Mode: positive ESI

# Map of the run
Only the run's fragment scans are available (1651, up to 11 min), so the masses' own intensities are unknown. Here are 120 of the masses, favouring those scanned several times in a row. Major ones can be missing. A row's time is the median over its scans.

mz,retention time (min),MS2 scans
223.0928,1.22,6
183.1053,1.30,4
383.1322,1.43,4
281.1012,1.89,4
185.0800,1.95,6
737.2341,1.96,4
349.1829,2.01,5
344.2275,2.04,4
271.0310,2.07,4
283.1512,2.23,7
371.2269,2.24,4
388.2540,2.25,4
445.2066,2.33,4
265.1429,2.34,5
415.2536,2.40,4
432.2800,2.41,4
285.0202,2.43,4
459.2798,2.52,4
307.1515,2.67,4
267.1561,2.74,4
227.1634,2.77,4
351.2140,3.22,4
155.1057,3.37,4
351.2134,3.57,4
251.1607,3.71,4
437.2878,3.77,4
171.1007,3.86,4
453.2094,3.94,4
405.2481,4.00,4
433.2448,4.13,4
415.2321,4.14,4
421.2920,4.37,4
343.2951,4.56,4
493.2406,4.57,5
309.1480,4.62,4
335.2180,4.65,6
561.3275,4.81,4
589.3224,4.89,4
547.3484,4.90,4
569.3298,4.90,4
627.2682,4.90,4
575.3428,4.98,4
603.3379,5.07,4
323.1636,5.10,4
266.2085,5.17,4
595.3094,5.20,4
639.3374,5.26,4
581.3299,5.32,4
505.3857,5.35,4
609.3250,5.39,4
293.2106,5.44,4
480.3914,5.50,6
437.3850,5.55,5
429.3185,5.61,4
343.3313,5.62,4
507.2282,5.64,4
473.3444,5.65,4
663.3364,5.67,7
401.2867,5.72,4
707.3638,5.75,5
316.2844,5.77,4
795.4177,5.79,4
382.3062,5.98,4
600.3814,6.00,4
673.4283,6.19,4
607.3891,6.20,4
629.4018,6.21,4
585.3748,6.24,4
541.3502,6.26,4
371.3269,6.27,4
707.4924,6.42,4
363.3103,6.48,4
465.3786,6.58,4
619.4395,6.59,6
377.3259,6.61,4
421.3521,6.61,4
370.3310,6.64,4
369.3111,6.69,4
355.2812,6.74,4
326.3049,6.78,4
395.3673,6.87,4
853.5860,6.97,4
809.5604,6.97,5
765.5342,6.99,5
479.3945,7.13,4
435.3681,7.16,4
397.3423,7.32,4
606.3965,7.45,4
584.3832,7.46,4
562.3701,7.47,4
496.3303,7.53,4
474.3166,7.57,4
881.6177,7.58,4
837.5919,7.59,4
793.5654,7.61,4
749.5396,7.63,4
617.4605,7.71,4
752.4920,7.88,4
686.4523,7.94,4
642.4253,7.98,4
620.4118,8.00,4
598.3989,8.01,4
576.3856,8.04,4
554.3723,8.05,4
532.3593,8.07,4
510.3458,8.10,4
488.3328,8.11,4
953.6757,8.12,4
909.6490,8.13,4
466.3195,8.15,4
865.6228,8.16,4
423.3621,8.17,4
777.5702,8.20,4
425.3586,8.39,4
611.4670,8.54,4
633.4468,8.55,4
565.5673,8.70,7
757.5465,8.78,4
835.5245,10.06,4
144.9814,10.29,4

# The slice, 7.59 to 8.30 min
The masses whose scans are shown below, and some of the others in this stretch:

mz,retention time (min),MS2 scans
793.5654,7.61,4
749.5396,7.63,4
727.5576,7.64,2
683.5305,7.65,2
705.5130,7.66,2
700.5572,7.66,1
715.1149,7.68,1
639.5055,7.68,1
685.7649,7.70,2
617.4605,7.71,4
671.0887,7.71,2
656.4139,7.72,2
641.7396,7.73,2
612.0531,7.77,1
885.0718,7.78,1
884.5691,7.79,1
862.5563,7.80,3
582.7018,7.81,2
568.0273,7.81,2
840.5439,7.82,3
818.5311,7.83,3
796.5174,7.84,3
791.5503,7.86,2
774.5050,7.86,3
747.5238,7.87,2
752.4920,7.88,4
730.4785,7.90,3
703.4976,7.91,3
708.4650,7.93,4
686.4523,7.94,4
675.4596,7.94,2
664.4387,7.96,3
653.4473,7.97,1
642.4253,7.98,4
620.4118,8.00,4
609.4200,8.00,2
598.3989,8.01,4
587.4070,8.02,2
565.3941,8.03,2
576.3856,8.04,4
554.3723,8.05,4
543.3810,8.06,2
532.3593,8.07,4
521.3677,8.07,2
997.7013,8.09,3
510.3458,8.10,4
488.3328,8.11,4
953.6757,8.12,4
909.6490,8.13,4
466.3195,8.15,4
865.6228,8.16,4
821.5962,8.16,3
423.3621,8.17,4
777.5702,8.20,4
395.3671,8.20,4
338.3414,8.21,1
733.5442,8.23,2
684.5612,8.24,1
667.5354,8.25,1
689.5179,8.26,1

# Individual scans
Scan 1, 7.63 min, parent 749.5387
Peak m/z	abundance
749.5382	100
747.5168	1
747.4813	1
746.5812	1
Best ion formula, uncertain: C38H78NaO12+. This ion alone may not settle the call.

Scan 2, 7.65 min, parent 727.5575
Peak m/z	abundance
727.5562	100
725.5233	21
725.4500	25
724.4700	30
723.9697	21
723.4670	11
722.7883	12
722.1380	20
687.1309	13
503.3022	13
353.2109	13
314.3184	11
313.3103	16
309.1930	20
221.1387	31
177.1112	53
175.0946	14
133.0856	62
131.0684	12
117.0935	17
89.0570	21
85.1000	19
Best ion formula, uncertain: C38H79O12+.

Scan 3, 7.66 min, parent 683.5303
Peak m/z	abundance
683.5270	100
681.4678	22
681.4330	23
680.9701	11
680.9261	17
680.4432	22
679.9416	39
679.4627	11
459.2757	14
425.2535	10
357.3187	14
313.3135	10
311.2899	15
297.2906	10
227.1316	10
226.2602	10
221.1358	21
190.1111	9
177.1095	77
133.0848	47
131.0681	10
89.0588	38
Best ion formula, uncertain: C36H75O11+. A better scan would help confirm this. Much of the strong signal is not assigned to this ion.

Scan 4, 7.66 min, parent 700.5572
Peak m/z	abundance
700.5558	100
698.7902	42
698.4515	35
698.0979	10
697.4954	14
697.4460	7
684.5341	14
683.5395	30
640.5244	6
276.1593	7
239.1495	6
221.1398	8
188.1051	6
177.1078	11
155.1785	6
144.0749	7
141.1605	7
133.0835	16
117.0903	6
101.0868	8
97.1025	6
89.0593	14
Best ion formula, uncertain: C36H78NO11+. A better scan would help confirm this.

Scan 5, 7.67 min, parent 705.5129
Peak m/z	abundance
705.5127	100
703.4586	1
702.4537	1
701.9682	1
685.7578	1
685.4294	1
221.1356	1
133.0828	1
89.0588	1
Best ion formula, uncertain: C36H74NaO11+. This ion alone may not settle the call.

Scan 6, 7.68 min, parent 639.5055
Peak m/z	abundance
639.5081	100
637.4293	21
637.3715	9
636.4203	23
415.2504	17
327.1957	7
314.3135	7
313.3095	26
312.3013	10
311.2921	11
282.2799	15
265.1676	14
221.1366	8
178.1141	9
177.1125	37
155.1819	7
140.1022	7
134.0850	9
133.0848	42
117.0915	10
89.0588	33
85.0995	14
By mass alone: 117.0915 C6H13O2+, 89.0588 C4H9O2+. No confident formula. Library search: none.

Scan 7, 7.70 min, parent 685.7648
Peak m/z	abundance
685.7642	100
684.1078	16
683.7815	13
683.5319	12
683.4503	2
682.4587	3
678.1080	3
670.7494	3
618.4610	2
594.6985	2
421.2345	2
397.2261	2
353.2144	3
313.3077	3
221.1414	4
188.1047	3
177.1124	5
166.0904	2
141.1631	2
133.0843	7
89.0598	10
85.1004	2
Mass differences fit C3H9NO2 to 594.6985. By mass alone: 141.1631 C10H21+, 89.0598 C4H9O2+, 85.1004 C6H13+. No confident formula. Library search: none.

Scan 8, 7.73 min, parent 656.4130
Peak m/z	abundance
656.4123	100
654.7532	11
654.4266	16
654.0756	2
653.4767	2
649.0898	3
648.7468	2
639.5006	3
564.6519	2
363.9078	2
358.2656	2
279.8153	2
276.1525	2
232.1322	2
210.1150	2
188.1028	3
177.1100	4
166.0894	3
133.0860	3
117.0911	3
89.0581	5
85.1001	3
By mass alone: 133.0860 C6H13O3+, 117.0911 C6H13O2+. No confident formula. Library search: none.

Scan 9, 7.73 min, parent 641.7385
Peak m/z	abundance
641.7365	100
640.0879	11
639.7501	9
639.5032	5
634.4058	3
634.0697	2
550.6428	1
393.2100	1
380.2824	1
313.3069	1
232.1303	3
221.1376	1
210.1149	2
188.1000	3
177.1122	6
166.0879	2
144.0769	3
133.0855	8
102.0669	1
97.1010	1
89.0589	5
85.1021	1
By mass alone: 133.0855 C6H13O3+, 97.1010 C7H13+, 89.0589 C4H9O2+. No confident formula. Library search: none.

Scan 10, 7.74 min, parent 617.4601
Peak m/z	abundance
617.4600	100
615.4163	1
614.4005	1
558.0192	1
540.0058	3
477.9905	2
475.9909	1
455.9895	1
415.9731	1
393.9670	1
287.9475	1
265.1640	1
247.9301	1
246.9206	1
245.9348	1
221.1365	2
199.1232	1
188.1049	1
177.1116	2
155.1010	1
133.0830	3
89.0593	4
Composition C32H66NaO9+; not identified further. This ion alone may not settle the call.

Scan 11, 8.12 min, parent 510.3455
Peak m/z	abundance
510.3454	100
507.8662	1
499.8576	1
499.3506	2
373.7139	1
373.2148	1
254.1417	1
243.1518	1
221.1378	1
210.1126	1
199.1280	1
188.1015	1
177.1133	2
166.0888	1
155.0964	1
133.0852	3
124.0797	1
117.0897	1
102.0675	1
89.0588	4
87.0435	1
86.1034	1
Best ion formula, uncertain: C25H54NO5P2+. A better scan would help confirm this.

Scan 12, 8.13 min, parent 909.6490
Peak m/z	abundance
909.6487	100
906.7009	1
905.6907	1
Best ion formula, uncertain: C46H94NaO15+. This ion alone may not settle the call.

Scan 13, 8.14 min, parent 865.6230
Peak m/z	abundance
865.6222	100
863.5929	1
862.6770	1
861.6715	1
Best ion formula, uncertain: C44H90NaO14+. This ion alone may not settle the call.

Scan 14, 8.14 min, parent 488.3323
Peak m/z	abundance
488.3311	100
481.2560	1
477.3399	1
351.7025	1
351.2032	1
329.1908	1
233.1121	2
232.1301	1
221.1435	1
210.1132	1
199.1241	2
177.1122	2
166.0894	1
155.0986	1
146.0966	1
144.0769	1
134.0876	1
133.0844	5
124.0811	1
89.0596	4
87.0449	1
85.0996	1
By mass alone: 146.0966 C10H12N+, 89.0596 C4H9O2+. No confident formula. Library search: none.

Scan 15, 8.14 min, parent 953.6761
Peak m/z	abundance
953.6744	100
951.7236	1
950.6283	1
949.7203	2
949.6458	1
Composition C48H98NaO16+; not identified further. This ion alone may not settle the call.

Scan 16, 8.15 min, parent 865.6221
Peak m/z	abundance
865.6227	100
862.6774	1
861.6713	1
Best ion formula, uncertain: C44H90NaO14+. This ion alone may not settle the call.

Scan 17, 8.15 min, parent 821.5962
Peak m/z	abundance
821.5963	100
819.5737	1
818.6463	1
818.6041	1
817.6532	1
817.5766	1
Best ion formula, uncertain: C42H86NaO13+. This ion alone may not settle the call.

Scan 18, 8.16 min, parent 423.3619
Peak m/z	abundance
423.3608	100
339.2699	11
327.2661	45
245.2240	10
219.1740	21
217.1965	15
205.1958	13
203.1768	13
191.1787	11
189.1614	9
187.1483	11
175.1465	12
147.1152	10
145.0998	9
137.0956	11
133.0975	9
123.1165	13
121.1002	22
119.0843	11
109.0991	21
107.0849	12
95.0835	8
Ion C30H47O+, likely [M+H]+ of C30H46O; structure open.

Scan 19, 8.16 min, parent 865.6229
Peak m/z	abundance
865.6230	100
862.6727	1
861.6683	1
Best ion formula, uncertain: C44H90NaO14+. This ion alone may not settle the call.

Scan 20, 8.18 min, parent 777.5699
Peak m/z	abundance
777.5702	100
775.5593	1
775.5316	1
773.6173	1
Best ion formula, uncertain: C40H82NaO12+. This ion alone may not settle the call.

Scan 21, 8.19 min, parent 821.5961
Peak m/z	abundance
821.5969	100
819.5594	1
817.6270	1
Best ion formula, uncertain: C42H86NaO13+. This ion alone may not settle the call.

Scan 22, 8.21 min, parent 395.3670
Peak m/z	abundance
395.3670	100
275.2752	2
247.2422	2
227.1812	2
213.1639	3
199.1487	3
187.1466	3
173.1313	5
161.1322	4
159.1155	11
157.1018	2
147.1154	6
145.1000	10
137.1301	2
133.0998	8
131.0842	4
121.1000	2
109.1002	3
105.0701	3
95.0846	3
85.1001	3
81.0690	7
Composition C29H47+; not identified further. A better scan would help confirm this. Estimated probability 0.95.
Peak assignments:
395.3670 precursor
247.2422 C18H31+
213.1639 C16H21+
199.1487 C15H19+
173.1313 C13H17+
161.1322 C12H17+
157.1018 C12H13+
145.1000 C11H13+
121.1000 C9H13+
109.1002 C8H13+
105.0701 C8H9+
95.0846 C7H11+
85.1001 C6H13+
81.0690 C6H9+

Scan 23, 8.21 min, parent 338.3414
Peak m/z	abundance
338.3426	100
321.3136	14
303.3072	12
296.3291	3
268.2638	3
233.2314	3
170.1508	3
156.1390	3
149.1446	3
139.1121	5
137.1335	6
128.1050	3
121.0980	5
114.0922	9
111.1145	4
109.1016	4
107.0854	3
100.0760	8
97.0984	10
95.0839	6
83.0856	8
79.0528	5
Probably FA 22:1 amide, C22H43NO, as [M+H]+.

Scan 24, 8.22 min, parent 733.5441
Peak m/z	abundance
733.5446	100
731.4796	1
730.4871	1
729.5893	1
Best ion formula, uncertain: C38H78NaO11+. This ion alone may not settle the call.

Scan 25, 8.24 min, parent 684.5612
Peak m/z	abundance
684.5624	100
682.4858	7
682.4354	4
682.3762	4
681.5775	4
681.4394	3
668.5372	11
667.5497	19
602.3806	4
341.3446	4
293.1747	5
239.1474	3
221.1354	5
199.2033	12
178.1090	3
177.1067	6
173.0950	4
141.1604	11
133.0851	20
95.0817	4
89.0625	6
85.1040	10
Best ion formula, uncertain: C36H78NO10+.

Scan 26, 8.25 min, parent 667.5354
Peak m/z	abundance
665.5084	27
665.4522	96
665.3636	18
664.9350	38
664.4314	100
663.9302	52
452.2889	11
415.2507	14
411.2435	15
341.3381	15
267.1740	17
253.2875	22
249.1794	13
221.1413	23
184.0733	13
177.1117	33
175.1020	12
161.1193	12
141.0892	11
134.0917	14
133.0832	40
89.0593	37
Best ion formula, uncertain: C36H75O10+. Much of the strong signal is not assigned to this ion.

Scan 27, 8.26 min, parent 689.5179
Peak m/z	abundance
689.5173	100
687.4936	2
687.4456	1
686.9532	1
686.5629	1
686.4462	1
Best ion formula, uncertain: C36H74NaO10+. This ion alone may not settle the call.

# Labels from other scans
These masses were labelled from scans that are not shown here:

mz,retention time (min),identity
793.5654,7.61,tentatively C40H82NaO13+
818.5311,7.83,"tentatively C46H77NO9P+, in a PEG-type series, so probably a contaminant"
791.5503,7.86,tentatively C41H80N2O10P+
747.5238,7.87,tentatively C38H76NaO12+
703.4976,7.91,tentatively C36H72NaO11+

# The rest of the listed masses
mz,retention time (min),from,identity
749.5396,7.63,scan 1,tentatively C38H78NaO12+
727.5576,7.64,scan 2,tentatively C38H79O12+
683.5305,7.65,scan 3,tentatively C36H75O11+ (the spectrum may be mixed)
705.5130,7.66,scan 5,tentatively C36H74NaO11+
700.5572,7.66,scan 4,tentatively C36H78NO11+
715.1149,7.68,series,"likely a PEG-type polymer or detergent, one of a series with steps of C2H4O"
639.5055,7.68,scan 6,unknown
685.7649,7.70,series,"likely a PEG-type polymer or detergent, one of a series with steps of C2H4O"
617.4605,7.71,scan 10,probably C32H66NaO9+
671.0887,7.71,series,"likely a PEG-type polymer or detergent, one of a series with steps of C2H4O"
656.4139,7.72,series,"likely a PEG-type polymer or detergent, one of a series with steps of C2H4O"
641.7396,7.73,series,"likely a PEG-type polymer or detergent, one of a series with steps of C2H4O"
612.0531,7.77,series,"likely a PEG-type polymer or detergent, one of a series with steps of C2H4O"
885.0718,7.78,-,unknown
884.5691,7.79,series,"likely a PEG-type polymer or detergent, one of a series with steps of C2H4O"
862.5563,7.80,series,"likely a PEG-type polymer or detergent, one of a series with steps of C2H4O"
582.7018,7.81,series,"likely a PEG-type polymer or detergent, one of a series with steps of C2H4O"
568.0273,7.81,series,"likely a PEG-type polymer or detergent, one of a series with steps of C2H4O"
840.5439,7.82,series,"likely a PEG-type polymer or detergent, one of a series with steps of C2H4O"
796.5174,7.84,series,"likely a PEG-type polymer or detergent, one of a series with steps of C2H4O"
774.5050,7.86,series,"likely a PEG-type polymer or detergent, one of a series with steps of C2H4O"
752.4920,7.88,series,"likely a PEG-type polymer or detergent, one of a series with steps of C2H4O"
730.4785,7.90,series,"likely a PEG-type polymer or detergent, one of a series with steps of C2H4O"
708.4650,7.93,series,"likely a PEG-type polymer or detergent, one of a series with steps of C2H4O"
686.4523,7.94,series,"likely a PEG-type polymer or detergent, one of a series with steps of C2H4O"
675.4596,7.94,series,"likely a PEG-type polymer or detergent, one of a series with steps of C2H4O"
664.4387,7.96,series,"likely a PEG-type polymer or detergent, one of a series with steps of C2H4O"
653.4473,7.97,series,"likely a PEG-type polymer or detergent, one of a series with steps of C2H4O"
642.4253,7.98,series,"likely a PEG-type polymer or detergent, one of a series with steps of C2H4O"
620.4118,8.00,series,"likely a PEG-type polymer or detergent, one of a series with steps of C2H4O"
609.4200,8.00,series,"likely a PEG-type polymer or detergent, one of a series with steps of C2H4O"
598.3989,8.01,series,"likely a PEG-type polymer or detergent, one of a series with steps of C2H4O"
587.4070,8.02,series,"likely a PEG-type polymer or detergent, one of a series with steps of C2H4O"
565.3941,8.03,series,"likely a PEG-type polymer or detergent, one of a series with steps of C2H4O"
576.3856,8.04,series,"likely a PEG-type polymer or detergent, one of a series with steps of C2H4O"
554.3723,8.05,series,"likely a PEG-type polymer or detergent, one of a series with steps of C2H4O"
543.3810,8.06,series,"likely a PEG-type polymer or detergent, one of a series with steps of C2H4O"
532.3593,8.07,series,"likely a PEG-type polymer or detergent, one of a series with steps of C2H4O"
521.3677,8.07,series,"likely a PEG-type polymer or detergent, one of a series with steps of C2H4O"
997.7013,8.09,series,"likely a PEG-type polymer or detergent, one of a series with steps of C2H4O"
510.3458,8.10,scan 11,"tentatively C25H54NO5P2+, in a PEG-type series, so probably a contaminant"
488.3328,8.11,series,"likely a PEG-type polymer or detergent, one of a series with steps of C2H4O"
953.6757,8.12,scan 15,"probably C48H98NaO16+, in a PEG-type series, so probably a contaminant"
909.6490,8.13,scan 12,"tentatively C46H94NaO15+, in a PEG-type series, so probably a contaminant"
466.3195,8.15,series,"likely a PEG-type polymer or detergent, one of a series with steps of C2H4O"
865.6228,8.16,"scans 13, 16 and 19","tentatively C44H90NaO14+, in a PEG-type series, so probably a contaminant"
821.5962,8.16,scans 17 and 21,"tentatively C42H86NaO13+, in a PEG-type series, so probably a contaminant"
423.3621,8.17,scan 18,probably C30H46O [M+H]+
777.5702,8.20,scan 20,"tentatively C40H82NaO12+, in a PEG-type series, so probably a contaminant"
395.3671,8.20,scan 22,probably C29H47+
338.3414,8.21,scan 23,"likely FA 22:1 amide, C22H43NO [M+H]+, usually a lab contaminant"
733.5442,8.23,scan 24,"tentatively C38H78NaO11+, in a PEG-type series, so probably a contaminant"
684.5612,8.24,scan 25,tentatively C36H78NO10+
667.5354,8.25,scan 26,tentatively C36H75O10+ (the spectrum may be mixed)
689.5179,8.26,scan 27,"tentatively C36H74NaO10+, in a PEG-type series, so probably a contaminant"